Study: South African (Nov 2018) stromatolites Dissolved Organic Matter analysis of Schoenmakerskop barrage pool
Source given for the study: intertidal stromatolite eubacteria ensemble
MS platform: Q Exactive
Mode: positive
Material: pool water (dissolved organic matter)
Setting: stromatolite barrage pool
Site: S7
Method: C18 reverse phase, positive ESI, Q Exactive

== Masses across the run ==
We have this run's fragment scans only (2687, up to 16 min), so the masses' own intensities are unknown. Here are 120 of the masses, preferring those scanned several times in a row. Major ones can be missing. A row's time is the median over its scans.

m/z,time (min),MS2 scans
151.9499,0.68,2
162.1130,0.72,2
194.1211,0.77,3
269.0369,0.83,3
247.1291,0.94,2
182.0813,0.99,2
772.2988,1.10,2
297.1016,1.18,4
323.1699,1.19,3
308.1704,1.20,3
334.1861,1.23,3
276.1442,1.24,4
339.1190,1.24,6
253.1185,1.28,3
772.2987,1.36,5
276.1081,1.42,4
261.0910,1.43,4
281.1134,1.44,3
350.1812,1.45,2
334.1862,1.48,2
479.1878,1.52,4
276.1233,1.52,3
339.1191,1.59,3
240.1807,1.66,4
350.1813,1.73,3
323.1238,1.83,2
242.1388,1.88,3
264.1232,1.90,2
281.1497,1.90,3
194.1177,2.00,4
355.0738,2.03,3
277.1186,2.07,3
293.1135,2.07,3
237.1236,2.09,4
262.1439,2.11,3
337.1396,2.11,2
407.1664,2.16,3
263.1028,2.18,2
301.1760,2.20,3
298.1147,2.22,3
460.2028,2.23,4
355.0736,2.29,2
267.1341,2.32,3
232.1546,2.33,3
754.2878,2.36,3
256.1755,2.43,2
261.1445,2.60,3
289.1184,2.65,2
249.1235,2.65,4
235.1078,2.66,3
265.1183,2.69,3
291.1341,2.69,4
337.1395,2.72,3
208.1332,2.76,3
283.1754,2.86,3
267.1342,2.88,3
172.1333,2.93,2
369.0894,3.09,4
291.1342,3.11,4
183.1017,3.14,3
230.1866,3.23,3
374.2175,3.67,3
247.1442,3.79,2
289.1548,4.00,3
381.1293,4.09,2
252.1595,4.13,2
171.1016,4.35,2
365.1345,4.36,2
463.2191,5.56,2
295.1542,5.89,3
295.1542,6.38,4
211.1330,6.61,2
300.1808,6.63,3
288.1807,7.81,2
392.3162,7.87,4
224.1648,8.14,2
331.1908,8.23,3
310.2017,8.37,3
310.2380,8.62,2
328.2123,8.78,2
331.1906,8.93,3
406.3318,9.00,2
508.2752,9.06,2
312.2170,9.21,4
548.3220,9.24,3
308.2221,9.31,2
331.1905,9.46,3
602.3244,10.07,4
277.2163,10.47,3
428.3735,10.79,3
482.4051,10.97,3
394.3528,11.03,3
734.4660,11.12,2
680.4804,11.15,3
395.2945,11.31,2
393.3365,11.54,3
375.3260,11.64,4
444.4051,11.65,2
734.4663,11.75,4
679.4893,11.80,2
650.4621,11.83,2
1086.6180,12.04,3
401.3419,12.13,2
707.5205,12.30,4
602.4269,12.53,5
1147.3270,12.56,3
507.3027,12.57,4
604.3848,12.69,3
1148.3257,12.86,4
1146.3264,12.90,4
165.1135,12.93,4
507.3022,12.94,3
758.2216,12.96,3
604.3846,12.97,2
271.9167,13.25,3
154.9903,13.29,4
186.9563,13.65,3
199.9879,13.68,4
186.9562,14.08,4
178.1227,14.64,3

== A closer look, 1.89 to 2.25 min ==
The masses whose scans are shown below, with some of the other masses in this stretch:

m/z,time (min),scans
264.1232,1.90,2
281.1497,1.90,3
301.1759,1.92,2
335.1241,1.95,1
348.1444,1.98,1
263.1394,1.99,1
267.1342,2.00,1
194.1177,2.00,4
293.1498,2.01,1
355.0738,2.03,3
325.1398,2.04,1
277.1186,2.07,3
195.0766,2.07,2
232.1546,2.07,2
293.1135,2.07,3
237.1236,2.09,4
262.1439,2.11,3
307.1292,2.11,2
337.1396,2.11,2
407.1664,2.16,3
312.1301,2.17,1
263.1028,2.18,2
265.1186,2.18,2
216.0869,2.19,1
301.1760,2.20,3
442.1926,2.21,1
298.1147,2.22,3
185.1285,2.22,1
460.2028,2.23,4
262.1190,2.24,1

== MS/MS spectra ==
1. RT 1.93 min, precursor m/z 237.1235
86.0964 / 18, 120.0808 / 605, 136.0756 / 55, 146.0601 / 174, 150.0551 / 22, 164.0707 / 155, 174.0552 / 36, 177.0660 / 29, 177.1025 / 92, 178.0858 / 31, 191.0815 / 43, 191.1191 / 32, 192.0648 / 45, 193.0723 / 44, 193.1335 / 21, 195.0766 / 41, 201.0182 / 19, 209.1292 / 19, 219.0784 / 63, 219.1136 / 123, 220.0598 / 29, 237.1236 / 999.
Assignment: C12H17N2O3+; most likely C12H16N2O3 as [M+H]+. No structure assigned.
Peak formulas, by exact mass:
- m/z 120.0808 C8H10N+ (C4H7NO3 lost)
- m/z 136.0756 C8H10NO+ (C4H7NO2 lost)
- m/z 146.0601 C9H8NO+ (C3H9NO2 lost)
- m/z 164.0707 C9H10NO2+ (C3H7NO lost)
- m/z 174.0552 C10H8NO2+
- m/z 177.0660 C9H9N2O2+ (C3H8O lost)
- m/z 177.1025 C10H13N2O+ (C2H4O2 lost)
- m/z 178.0858 C10H12NO2+ (C2H5NO lost)
- m/z 191.0815 C10H11N2O2+ (C2H6O lost)
- m/z 192.0648 C10H10NO3+ (C2H7N lost)
- m/z 195.0766 C9H11N2O3+ (C3H6 lost)
- m/z 219.1136 C12H15N2O2+ (H2O lost)
- m/z 237.1236 precursor

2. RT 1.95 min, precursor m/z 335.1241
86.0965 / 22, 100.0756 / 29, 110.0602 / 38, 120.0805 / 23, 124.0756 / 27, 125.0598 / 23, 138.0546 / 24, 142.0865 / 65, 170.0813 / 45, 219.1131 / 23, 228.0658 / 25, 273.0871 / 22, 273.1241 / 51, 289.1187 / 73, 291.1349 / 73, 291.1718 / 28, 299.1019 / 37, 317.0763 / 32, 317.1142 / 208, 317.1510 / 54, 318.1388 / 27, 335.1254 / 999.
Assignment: Tentative composition C16H19N2O6+.
Peak formulas, by exact mass:
- m/z 86.0965 C5H12N+
- m/z 100.0756 C5H10NO+
- m/z 110.0602 C6H8NO+
- m/z 120.0805 C8H10N+
- m/z 124.0756 C7H10NO+
- m/z 125.0598 C7H9O2+
- m/z 138.0546 C7H8NO2+ (C9H11NO4 lost)
- m/z 142.0865 C7H12NO2+ (C9H7NO4 lost)
- m/z 170.0813 C8H12NO3+ (C8H7NO3 lost)
- m/z 219.1131 C12H15N2O2+ (C4H4O4 lost)
- m/z 228.0658 C13H10NO3+ (C3H9NO3 lost)
- m/z 273.0871 C14H13N2O4+ (C2H6O2 lost)
- m/z 273.1241 C15H17N2O3+ (CH2O3 lost)
- m/z 289.1187 C15H17N2O4+ (CH2O2 lost)
- m/z 291.1349 C15H19N2O4+ (CO2 lost)
- m/z 299.1019 C16H15N2O4+ (2 H2O lost)
- m/z 317.1142 C16H17N2O5+ (H2O lost)
- m/z 335.1254 precursor

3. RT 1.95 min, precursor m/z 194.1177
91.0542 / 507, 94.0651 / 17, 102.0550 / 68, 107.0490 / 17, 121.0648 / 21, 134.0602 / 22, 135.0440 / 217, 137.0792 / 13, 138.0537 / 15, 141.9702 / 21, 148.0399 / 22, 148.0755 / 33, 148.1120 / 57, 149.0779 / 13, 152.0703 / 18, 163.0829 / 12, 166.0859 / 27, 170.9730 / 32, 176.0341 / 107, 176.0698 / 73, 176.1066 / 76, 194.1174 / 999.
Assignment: The ion is C11H16NO2+.
Peak formulas, by exact mass:
- m/z 91.0542 C7H7+ (C4H9NO2 lost)
- m/z 102.0550 C4H8NO2+ (C7H8 lost)
- m/z 121.0648 C8H9O+ (C3H7NO lost)
- m/z 134.0602 C8H8NO+ (C3H8O lost)
- m/z 135.0440 C8H7O2+ (C3H9N lost)
- m/z 148.0755 C9H10NO+ (C2H6O lost)
- m/z 148.1120 C10H14N+ (CH2O2 lost)
- m/z 166.0859 C9H12NO2+ (C2H4 lost)
- m/z 176.1066 C11H14NO+ (H2O lost)
- m/z 194.1174 precursor

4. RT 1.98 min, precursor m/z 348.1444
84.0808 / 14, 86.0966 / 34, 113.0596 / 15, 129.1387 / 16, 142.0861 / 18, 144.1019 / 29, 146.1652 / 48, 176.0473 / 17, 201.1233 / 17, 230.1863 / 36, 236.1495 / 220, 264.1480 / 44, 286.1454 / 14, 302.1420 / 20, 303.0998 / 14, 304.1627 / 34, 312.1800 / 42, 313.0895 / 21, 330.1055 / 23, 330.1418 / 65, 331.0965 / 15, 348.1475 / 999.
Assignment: Small ions: 146.1652 C7H20N3+, 144.1019 C7H14NO2+, 142.0861 C7H12NO2+, 129.1387 C7H17N2+, 113.0596 C6H9O2+, 86.0966 C5H12N+, 84.0808 C5H10N+. Often a marker: 86.0966 (leucine or isoleucine immonium); isomers are possible.

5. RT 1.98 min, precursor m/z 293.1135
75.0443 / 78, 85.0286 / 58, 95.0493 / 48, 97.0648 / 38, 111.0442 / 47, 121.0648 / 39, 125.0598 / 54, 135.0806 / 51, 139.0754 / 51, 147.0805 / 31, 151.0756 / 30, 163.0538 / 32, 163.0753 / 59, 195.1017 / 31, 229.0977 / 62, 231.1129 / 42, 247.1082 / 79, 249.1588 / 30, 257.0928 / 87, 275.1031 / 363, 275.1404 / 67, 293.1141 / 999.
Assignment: The ion is C14H17N2O5+.
Peak formulas, by exact mass:
- m/z 75.0443 C3H7O2+
- m/z 85.0286 C4H5O2+
- m/z 95.0493 C6H7O+ (C8H10N2O4 lost)
- m/z 97.0648 C6H9O+ (C8H8N2O4 lost)
- m/z 111.0442 C6H7O2+ (C8H10N2O3 lost)
- m/z 121.0648 C8H9O+ (C6H8N2O4 lost)
- m/z 125.0598 C7H9O2+ (C7H8N2O3 lost)
- m/z 139.0754 C8H11O2+ (C6H6N2O3 lost)
- m/z 147.0805 C10H11O+ (C4H6N2O4 lost)
- m/z 151.0756 C9H11O2+ (C5H6N2O3 lost)
- m/z 163.0538 C13H7+
- m/z 163.0753 C10H11O2+ (C4H6N2O3 lost)
- m/z 195.1017 C11H15O3+ (C3H2N2O2 lost)
- m/z 229.0977 C13H13N2O2+ (CH2O2 + H2O lost)
- m/z 231.1129 C13H15N2O2+ (CH2O3 lost)
- m/z 247.1082 C13H15N2O3+ (CH2O2 lost)
- m/z 257.0928 C14H13N2O3+ (2 H2O lost)
- m/z 275.1031 C14H15N2O4+ (H2O lost)
- m/z 293.1141 precursor

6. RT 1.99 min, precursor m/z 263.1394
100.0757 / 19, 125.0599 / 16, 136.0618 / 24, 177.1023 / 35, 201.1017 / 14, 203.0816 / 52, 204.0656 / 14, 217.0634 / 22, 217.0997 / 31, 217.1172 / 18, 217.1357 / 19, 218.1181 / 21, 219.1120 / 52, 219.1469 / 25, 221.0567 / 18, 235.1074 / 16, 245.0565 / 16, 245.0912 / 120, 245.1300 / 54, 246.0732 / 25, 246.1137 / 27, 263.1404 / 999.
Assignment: Tentative composition C14H19N2O3+.

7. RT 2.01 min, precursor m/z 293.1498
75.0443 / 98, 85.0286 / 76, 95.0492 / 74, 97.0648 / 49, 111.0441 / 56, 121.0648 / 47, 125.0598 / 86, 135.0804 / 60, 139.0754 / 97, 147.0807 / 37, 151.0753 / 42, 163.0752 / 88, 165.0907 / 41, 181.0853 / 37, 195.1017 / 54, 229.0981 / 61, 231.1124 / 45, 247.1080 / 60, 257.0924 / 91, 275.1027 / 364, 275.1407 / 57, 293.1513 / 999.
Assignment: Tentative composition C15H21N2O4+.
Peak formulas, by exact mass:
- m/z 75.0443 C3H7O2+
- m/z 85.0286 C4H5O2+
- m/z 95.0492 C6H7O+ (C9H14N2O3 lost)
- m/z 97.0648 C6H9O+ (C9H12N2O3 lost)
- m/z 111.0441 C6H7O2+ (C9H14N2O2 lost)
- m/z 121.0648 C8H9O+ (C7H12N2O3 lost)
- m/z 125.0598 C7H9O2+ (C8H12N2O2 lost)
- m/z 139.0754 C8H11O2+ (C7H10N2O2 lost)
- m/z 147.0807 C10H11O+ (C5H10N2O3 lost)
- m/z 151.0753 C9H11O2+ (C6H10N2O2 lost)
- m/z 163.0752 C10H11O2+ (C5H10N2O2 lost)
- m/z 165.0907 C10H13O2+ (C5H8N2O2 lost)
- m/z 181.0853 C10H13O3+ (C5H8N2O lost)
- m/z 195.1017 C11H15O3+ (C4H6N2O lost)
- m/z 229.0981 C13H13N2O2+
- m/z 231.1124 C13H15N2O2+ (C2H6O2 lost)
- m/z 247.1080 C13H15N2O3+ (C2H6O lost)
- m/z 293.1513 precursor

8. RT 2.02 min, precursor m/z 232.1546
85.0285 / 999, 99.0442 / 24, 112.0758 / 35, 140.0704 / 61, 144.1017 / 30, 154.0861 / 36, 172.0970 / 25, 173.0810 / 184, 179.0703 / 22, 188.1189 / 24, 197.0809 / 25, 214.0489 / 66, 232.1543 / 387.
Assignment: CAR 4:0, C11H21NO4, [M+H]+; acylcarnitine by its class-specific fragments. Branching and the place of the chain on the backbone are not determined.
Peak formulas, by exact mass:
- m/z 85.0285 C4H5O2+ (C7H17NO2 lost)
- m/z 173.0810 C8H13O4+ (C3H9N lost)
- m/z 232.1543 precursor

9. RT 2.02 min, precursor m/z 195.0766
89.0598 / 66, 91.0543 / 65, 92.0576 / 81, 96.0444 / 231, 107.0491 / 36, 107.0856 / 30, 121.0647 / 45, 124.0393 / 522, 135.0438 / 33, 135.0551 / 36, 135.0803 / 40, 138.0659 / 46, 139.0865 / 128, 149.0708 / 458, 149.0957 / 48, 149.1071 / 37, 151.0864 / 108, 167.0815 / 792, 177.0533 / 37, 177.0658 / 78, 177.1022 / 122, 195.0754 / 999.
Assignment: The ion is C9H11N2O3+.
Peak formulas, by exact mass:
- m/z 91.0543 C7H7+ (C2H4N2O3 lost)
- m/z 96.0444 C5H6NO+ (C4H5NO2 lost)
- m/z 107.0491 C7H7O+ (C2H4N2O2 lost)
- m/z 121.0647 C8H9O+ (CH2N2O2 lost)
- m/z 124.0393 C6H6NO2+ (C3H5NO lost)
- m/z 135.0438 C8H7O2+ (CH4N2O lost)
- m/z 135.0551 C7H7N2O+ (C2H4O2 lost)
- m/z 139.0865 C7H11N2O+ (C2O2 lost)
- m/z 149.0708 C8H9N2O+ (CH2O2 lost)
- m/z 151.0864 C8H11N2O+ (CO2 lost)
- m/z 167.0815 C8H11N2O2+ (CO lost)
- m/z 177.0658 C9H9N2O2+ (H2O lost)
- m/z 195.0754 precursor

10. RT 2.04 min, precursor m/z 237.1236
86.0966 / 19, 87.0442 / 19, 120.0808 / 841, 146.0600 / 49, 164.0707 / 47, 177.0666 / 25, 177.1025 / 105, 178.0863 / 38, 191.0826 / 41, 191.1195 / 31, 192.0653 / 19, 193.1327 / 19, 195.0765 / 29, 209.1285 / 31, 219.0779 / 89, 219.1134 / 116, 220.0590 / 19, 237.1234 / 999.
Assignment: C12H17N2O3+; most likely C12H16N2O3 as [M+H]+. No structure assigned.
Peak formulas, by exact mass:
- m/z 120.0808 C8H10N+ (C4H7NO3 lost)
- m/z 146.0600 C9H8NO+ (C3H9NO2 lost)
- m/z 164.0707 C9H10NO2+ (C3H7NO lost)
- m/z 177.1025 C10H13N2O+ (C2H4O2 lost)
- m/z 178.0863 C10H12NO2+ (C2H5NO lost)
- m/z 219.1134 C12H15N2O2+ (H2O lost)
- m/z 237.1234 precursor

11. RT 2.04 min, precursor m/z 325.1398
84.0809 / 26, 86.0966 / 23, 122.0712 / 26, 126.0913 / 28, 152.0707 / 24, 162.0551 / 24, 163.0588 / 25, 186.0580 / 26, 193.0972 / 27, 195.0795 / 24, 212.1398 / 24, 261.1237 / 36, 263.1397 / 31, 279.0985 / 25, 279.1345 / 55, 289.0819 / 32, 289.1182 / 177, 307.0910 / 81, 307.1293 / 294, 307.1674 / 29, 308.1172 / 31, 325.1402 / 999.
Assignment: The ion is C15H21N2O6+.
Peak formulas, by exact mass:
- m/z 84.0809 C5H10N+
- m/z 86.0966 C5H12N+
- m/z 126.0913 C7H12NO+ (C8H9NO5 lost)
- m/z 152.0707 C8H10NO2+ (C7H11NO4 lost)
- m/z 162.0551 C9H8NO2+ (C6H13NO4 lost)
- m/z 193.0972 C10H13N2O2+ (C5H8O4 lost)
- m/z 195.0795 C14H11O+
- m/z 261.1237 C14H17N2O3+ (CH2O2 + H2O lost)
- m/z 263.1397 C14H19N2O3+ (CH2O3 lost)
- m/z 279.0985 C13H15N2O5+ (C2H6O lost)
- m/z 279.1345 C14H19N2O4+ (CH2O2 lost)
- m/z 289.1182 C15H17N2O4+ (2 H2O lost)
- m/z 307.1293 C15H19N2O5+ (H2O lost)
- m/z 325.1402 precursor

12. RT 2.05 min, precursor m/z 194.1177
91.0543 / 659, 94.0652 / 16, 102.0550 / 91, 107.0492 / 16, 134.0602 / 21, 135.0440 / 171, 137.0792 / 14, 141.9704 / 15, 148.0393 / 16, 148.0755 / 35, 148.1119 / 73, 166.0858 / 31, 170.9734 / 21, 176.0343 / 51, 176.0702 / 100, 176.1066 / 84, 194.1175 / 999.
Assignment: The ion is C11H16NO2+.
Peak formulas, by exact mass:
- m/z 91.0543 C7H7+ (C4H9NO2 lost)
- m/z 102.0550 C4H8NO2+ (C7H8 lost)
- m/z 135.0440 C8H7O2+ (C3H9N lost)
- m/z 148.0755 C9H10NO+ (C2H6O lost)
- m/z 148.1119 C10H14N+ (CH2O2 lost)
- m/z 166.0858 C9H12NO2+ (C2H4 lost)
- m/z 176.1066 C11H14NO+ (H2O lost)
- m/z 194.1175 precursor

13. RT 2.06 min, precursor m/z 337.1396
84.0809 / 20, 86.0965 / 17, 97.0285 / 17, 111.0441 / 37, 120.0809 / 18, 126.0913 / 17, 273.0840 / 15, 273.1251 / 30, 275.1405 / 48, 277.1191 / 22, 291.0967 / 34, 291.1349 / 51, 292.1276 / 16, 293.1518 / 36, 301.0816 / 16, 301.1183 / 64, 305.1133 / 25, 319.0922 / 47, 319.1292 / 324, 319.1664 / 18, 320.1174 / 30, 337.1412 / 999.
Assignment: Tentative composition C16H21N2O6+.
Peak formulas, by exact mass:
- m/z 84.0809 C5H10N+
- m/z 86.0965 C5H12N+
- m/z 97.0285 C5H5O2+
- m/z 111.0441 C6H7O2+
- m/z 120.0809 C8H10N+
- m/z 126.0913 C7H12NO+
- m/z 277.1191 C14H17N2O4+ (C2H4O2 lost)
- m/z 291.0967 C14H15N2O5+ (C2H6O lost)
- m/z 291.1349 C15H19N2O4+ (CH2O2 lost)
- m/z 301.1183 C16H17N2O4+ (2 H2O lost)
- m/z 305.1133 C15H17N2O5+ (CH4O lost)
- m/z 319.1292 C16H19N2O5+ (H2O lost)
- m/z 337.1412 precursor

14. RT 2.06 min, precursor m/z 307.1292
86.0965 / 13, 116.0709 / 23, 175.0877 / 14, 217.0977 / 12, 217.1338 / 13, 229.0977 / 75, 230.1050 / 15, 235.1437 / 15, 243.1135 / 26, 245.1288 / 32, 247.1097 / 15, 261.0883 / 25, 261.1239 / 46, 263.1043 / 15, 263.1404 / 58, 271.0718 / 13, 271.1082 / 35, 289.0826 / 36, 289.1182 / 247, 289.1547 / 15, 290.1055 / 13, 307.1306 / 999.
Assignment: The ion is C15H19N2O5+.
Peak formulas, by exact mass:
- m/z 86.0965 C5H12N+
- m/z 116.0709 C5H10NO2+ (C10H9NO3 lost)
- m/z 217.0977 C12H13N2O2+ (C3H6O3 lost)
- m/z 217.1338 C13H17N2O+ (C2H2O4 lost)
- m/z 229.0977 C13H13N2O2+ (C2H6O3 lost)
- m/z 235.1437 C13H19N2O2+ (C2O3 lost)
- m/z 243.1135 C14H15N2O2+ (CH2O2 + H2O lost)
- m/z 245.1288 C14H17N2O2+ (CH2O3 lost)
- m/z 261.1239 C14H17N2O3+ (CH2O2 lost)
- m/z 271.1082 C15H15N2O3+ (2 H2O lost)
- m/z 289.1182 C15H17N2O4+ (H2O lost)
- m/z 307.1306 precursor

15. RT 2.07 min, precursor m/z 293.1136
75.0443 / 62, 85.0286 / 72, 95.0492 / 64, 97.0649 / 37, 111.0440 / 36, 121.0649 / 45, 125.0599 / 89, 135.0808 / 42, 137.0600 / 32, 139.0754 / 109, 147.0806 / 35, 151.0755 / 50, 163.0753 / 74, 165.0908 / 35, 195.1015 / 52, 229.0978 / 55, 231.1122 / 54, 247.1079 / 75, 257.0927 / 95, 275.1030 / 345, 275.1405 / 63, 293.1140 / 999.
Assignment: The ion is C14H17N2O5+.
Peak formulas, by exact mass:
- m/z 75.0443 C3H7O2+
- m/z 85.0286 C4H5O2+
- m/z 95.0492 C6H7O+ (C8H10N2O4 lost)
- m/z 97.0649 C6H9O+ (C8H8N2O4 lost)
- m/z 111.0440 C6H7O2+ (C8H10N2O3 lost)
- m/z 121.0649 C8H9O+ (C6H8N2O4 lost)
- m/z 125.0599 C7H9O2+ (C7H8N2O3 lost)
- m/z 137.0600 C8H9O2+ (C6H8N2O3 lost)
- m/z 139.0754 C8H11O2+ (C6H6N2O3 lost)
- m/z 147.0806 C10H11O+ (C4H6N2O4 lost)
- m/z 151.0755 C9H11O2+ (C5H6N2O3 lost)
- m/z 163.0753 C10H11O2+ (C4H6N2O3 lost)
- m/z 165.0908 C10H13O2+ (C4H4N2O3 lost)
- m/z 195.1015 C11H15O3+ (C3H2N2O2 lost)
- m/z 229.0978 C13H13N2O2+ (CH2O2 + H2O lost)
- m/z 231.1122 C13H15N2O2+ (CH2O3 lost)
- m/z 247.1079 C13H15N2O3+ (CH2O2 lost)
- m/z 257.0927 C14H13N2O3+ (2 H2O lost)
- m/z 275.1030 C14H15N2O4+ (H2O lost)
- m/z 293.1140 precursor

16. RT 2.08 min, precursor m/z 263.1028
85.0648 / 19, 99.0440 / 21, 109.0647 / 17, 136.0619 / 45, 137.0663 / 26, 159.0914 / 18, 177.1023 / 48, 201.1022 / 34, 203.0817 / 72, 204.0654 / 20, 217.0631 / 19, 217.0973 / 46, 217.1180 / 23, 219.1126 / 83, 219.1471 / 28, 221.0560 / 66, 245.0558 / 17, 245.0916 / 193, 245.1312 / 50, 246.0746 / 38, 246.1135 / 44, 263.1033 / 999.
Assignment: Tentative composition C13H15N2O4+.
Peak formulas, by exact mass:
- m/z 85.0648 C5H9O+ (C8H6N2O3 lost)
- m/z 99.0440 C5H7O2+ (C8H8N2O2 lost)
- m/z 109.0647 C7H9O+ (C6H6N2O3 lost)
- m/z 159.0914 C10H11N2+ (C3H4O4 lost)
- m/z 177.1023 C10H13N2O+ (C3H2O3 lost)
- m/z 201.1022 C12H13N2O+ (CH2O3 lost)
- m/z 203.0817 C11H11N2O2+ (C2H4O2 lost)
- m/z 204.0654 C11H10NO3+ (C2H5NO lost)
- m/z 217.0973 C12H13N2O2+ (CH2O2 lost)
- m/z 219.1126 C12H15N2O2+ (CO2 lost)
- m/z 221.0560 C10H9N2O4+ (C3H6 lost)
- m/z 245.0916 C13H13N2O3+ (H2O lost)
- m/z 263.1033 precursor

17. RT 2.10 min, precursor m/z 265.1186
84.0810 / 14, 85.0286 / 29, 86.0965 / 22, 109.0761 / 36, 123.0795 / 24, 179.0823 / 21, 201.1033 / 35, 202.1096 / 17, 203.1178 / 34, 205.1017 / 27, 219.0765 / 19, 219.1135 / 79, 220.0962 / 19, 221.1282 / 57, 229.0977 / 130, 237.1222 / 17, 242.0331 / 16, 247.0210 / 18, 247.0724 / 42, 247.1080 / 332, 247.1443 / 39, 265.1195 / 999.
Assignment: The ion is C13H17N2O4+.
Peak formulas, by exact mass:
- m/z 84.0810 C5H10N+ (C8H7NO4 lost)
- m/z 85.0286 C4H5O2+ (C9H12N2O2 lost)
- m/z 86.0965 C5H12N+ (C8H5NO4 lost)
- m/z 109.0761 C6H9N2+ (C7H8O4 lost)
- m/z 179.0823 C9H11N2O2+ (C4H6O2 lost)
- m/z 203.1178 C12H15N2O+ (CH2O3 lost)
- m/z 219.0765 C11H11N2O3+ (C2H6O lost)
- m/z 219.1135 C12H15N2O2+ (CH2O2 lost)
- m/z 220.0962 C12H14NO3+ (CH3NO lost)
- m/z 221.1282 C12H17N2O2+ (CO2 lost)
- m/z 229.0977 C13H13N2O2+ (2 H2O lost)
- m/z 247.1080 C13H15N2O3+ (H2O lost)
- m/z 265.1195 precursor

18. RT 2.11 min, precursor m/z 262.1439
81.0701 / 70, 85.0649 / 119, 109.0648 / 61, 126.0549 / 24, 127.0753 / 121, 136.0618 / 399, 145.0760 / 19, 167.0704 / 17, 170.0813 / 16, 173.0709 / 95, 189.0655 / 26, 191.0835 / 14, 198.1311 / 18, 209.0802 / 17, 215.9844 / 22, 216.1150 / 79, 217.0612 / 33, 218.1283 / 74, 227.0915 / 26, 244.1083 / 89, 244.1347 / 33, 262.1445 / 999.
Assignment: Tentative composition C15H20NO3+. This scan alone may not settle the call.

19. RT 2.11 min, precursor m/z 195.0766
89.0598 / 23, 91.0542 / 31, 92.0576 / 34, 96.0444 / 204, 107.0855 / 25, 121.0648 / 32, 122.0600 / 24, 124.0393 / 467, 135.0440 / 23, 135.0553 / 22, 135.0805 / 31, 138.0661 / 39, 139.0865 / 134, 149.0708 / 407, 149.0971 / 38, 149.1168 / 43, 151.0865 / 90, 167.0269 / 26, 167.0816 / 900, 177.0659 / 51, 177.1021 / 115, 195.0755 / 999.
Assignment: The ion is C9H11N2O3+.
Peak formulas, by exact mass:
- m/z 96.0444 C5H6NO+ (C4H5NO2 lost)
- m/z 124.0393 C6H6NO2+ (C3H5NO lost)
- m/z 139.0865 C7H11N2O+ (C2O2 lost)
- m/z 149.0708 C8H9N2O+ (CH2O2 lost)
- m/z 151.0865 C8H11N2O+ (CO2 lost)
- m/z 167.0816 C8H11N2O2+ (CO lost)
- m/z 177.0659 C9H9N2O2+ (H2O lost)
- m/z 195.0755 precursor

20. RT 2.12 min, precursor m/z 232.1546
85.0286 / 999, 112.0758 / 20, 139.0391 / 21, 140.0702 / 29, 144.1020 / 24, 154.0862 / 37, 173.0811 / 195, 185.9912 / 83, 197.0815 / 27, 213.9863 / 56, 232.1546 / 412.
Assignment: CAR 4:0, C11H21NO4, [M+H]+; acylcarnitine by its class-specific fragments.
Peak formulas, by exact mass:
- m/z 85.0286 C4H5O2+ (C7H17NO2 lost)
- m/z 173.0811 C8H13O4+ (C3H9N lost)
- m/z 232.1546 precursor

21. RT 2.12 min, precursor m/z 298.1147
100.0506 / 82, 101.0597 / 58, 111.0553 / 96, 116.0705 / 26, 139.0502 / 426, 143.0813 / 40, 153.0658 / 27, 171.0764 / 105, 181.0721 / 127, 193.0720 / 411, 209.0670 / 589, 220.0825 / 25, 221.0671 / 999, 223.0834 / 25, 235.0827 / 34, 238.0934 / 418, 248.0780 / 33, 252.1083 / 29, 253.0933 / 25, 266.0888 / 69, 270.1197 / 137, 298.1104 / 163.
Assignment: The ion is C11H16N5O5+.
Peak formulas, by exact mass:
- m/z 100.0506 C3H6N3O+ (C8H10N2O4 lost)
- m/z 101.0597 C5H9O2+ (C6H7N5O3 lost)
- m/z 111.0553 C5H7N2O+ (C6H9N3O4 lost)
- m/z 139.0502 C6H7N2O2+ (C5H9N3O3 lost)
- m/z 171.0764 C7H11N2O3+ (C4H5N3O2 lost)
- m/z 181.0721 C7H9N4O2+ (C4H7NO3 lost)
- m/z 193.0720 C8H9N4O2+ (C3H7NO3 lost)
- m/z 209.0670 C8H9N4O3+ (C3H7NO2 lost)
- m/z 221.0671 C9H9N4O3+ (C2H7NO2 lost)
- m/z 238.0934 C9H12N5O3+ (C2H4O2 lost)
- m/z 266.0888 C10H12N5O4+ (CH4O lost)
- m/z 270.1197 C10H16N5O4+ (CO lost)

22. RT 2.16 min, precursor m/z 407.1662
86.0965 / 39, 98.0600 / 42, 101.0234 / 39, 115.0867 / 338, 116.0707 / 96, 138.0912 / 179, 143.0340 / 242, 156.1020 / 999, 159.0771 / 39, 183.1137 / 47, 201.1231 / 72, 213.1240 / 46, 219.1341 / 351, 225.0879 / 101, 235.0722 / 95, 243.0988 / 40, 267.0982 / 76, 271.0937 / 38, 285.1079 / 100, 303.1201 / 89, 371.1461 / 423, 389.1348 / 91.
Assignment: C16H27N2O10+; most likely C16H26N2O10 as [M+H]+. No structure assigned.
Peak formulas, by exact mass:
- m/z 98.0600 C5H8NO+
- m/z 115.0867 C5H11N2O+
- m/z 116.0707 C5H10NO2+
- m/z 138.0912 C8H12NO+
- m/z 143.0340 C6H7O4+
- m/z 156.1020 C8H14NO2+
- m/z 183.1137 C9H15N2O2+
- m/z 201.1231 C9H17N2O3+
- m/z 213.1240 C10H17N2O3+ (C6H10O7 lost)
- m/z 219.1341 C9H19N2O4+ (C7H8O6 lost)
- m/z 225.0879 C10H13N2O4+ (C6H14O6 lost)
- m/z 285.1079 C12H17N2O6+ (C4H10O4 lost)
- m/z 371.1461 C16H23N2O8+ (2 H2O lost)

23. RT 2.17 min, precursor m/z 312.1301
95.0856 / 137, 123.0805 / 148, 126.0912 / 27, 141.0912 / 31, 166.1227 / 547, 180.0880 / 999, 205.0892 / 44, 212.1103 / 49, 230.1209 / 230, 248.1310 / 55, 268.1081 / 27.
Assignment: Candidate ion formulas, none certain: C12H26NO4S2+, score 0.13. Precursor loses C5H8O4 to 180.0880. Small ions: 166.1227 C10H16NO+, 95.0856 C7H11+.

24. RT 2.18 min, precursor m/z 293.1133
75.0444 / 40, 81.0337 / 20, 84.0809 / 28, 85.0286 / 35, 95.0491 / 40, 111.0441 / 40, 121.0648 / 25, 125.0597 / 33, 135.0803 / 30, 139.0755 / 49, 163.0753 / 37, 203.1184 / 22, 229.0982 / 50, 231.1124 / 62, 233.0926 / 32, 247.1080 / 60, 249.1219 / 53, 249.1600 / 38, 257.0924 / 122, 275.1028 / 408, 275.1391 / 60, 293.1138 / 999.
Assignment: The ion is C14H17N2O5+.
Peak formulas, by exact mass:
- m/z 75.0444 C3H7O2+
- m/z 81.0337 C5H5O+
- m/z 84.0809 C5H10N+
- m/z 85.0286 C4H5O2+
- m/z 95.0491 C6H7O+ (C8H10N2O4 lost)
- m/z 111.0441 C6H7O2+ (C8H10N2O3 lost)
- m/z 121.0648 C8H9O+ (C6H8N2O4 lost)
- m/z 125.0597 C7H9O2+ (C7H8N2O3 lost)
- m/z 139.0755 C8H11O2+ (C6H6N2O3 lost)
- m/z 163.0753 C10H11O2+ (C4H6N2O3 lost)
- m/z 203.1184 C12H15N2O+ (C2H2O4 lost)
- m/z 231.1124 C13H15N2O2+ (CH2O3 lost)
- m/z 233.0926 C12H13N2O3+ (C2H4O2 lost)
- m/z 247.1080 C13H15N2O3+ (CH2O2 lost)
- m/z 257.0924 C14H13N2O3+ (2 H2O lost)
- m/z 275.1028 C14H15N2O4+ (H2O lost)
- m/z 293.1138 precursor

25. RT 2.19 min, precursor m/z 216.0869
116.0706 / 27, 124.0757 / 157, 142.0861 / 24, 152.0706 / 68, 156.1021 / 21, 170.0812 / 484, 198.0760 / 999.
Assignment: [M+H]+ of C9H13NO5; best candidate, uncertain: Succinyl-L-proline, O=C(O)CCC(=O)N1CCCC1C(=O)O.
Peak formulas, by exact mass:
- m/z 124.0757 C7H10NO+ (C2H4O4 lost)
- m/z 152.0706 C8H10NO2+ (CH2O2 + H2O lost)
- m/z 170.0812 C8H12NO3+ (CH2O2 lost)
- m/z 198.0760 C9H12NO4+ (H2O lost)
Chance of each structure for C9H13NO5 [M+H]+:
- 0.56 Succinyl-L-proline, O=C(O)CCC(=O)N1CCCC1C(=O)O
- 0.44 something else

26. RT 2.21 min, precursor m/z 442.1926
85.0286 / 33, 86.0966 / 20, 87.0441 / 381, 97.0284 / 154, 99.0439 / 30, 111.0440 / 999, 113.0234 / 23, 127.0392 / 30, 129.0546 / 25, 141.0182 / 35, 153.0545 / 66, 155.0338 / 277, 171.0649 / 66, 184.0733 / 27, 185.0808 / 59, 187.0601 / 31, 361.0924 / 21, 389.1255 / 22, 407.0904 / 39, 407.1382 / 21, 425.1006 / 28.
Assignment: Candidate ion formulas, none certain: C17H32NO12+, score 0.76. Assuming C17H32NO12+: assigned product ions: 185.0808 C9H13O4+, 171.0649 C8H11O4+, 155.0338 C7H7O4+, 153.0545 C8H9O3+, 111.0440 C6H7O2+, 97.0284 C5H5O2+, 87.0441 C4H7O2+.

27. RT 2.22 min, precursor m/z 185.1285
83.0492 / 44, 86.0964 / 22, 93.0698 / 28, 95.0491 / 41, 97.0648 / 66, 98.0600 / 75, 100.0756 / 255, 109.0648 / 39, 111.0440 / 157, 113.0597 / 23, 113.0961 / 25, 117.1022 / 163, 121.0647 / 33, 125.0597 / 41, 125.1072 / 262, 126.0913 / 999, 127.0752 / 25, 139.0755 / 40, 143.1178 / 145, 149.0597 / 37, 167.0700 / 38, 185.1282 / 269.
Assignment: The ion is C9H17N2O2+.
Peak formulas, by exact mass:
- m/z 83.0492 C5H7O+ (C4H10N2O lost)
- m/z 95.0491 C6H7O+ (C3H10N2O lost)
- m/z 97.0648 C6H9O+ (C3H8N2O lost)
- m/z 98.0600 C5H8NO+ (C4H9NO lost)
- m/z 100.0756 C5H10NO+ (C4H7NO lost)
- m/z 111.0440 C6H7O2+ (C3H10N2 lost)
- m/z 117.1022 C5H13N2O+ (C4H4O lost)
- m/z 125.0597 C7H9O2+ (C2H8N2 lost)
- m/z 125.1072 C7H13N2+ (C2H4O2 lost)
- m/z 126.0913 C7H12NO+ (C2H5NO lost)
- m/z 139.0755 C8H11O2+ (CH6N2 lost)
- m/z 143.1178 C7H15N2O+ (C2H2O lost)
- m/z 185.1282 precursor

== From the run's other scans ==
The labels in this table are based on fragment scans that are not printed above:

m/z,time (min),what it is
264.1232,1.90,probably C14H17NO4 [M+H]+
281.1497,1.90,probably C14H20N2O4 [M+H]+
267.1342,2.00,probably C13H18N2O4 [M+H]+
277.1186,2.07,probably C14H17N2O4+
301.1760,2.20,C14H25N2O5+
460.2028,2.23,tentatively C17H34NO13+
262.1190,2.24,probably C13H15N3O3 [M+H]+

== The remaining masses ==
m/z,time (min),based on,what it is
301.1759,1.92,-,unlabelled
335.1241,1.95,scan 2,tentatively C16H19N2O6+
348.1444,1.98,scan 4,unlabelled
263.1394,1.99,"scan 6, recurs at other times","tentatively C14H19N2O3+ (perhaps background, or a peak's tail)"
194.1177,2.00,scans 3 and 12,C11H16NO2+
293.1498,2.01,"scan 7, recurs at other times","tentatively C15H21N2O4+ (perhaps background, or a peak's tail)"
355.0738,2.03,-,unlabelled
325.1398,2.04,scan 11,C15H21N2O6+
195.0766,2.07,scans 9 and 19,C9H11N2O3+
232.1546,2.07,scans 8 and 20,"CAR 4:0, C11H21NO4 [M+H]+"
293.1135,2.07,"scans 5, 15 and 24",C14H17N2O5+
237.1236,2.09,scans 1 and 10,probably C12H16N2O3 [M+H]+
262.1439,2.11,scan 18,tentatively C15H20NO3+
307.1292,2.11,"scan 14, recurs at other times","C15H19N2O5+ (perhaps background, or a peak's tail)"
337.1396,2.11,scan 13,tentatively C16H21N2O6+
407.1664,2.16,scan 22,probably C16H26N2O10 [M+H]+
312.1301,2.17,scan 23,unlabelled
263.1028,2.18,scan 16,tentatively C13H15N2O4+
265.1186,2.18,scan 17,C13H17N2O4+
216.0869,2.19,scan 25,"tentatively Succinyl-L-proline, C9H13NO5 [M+H]+"
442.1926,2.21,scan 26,unlabelled
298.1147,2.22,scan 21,C11H16N5O5+
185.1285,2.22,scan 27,C9H17N2O2+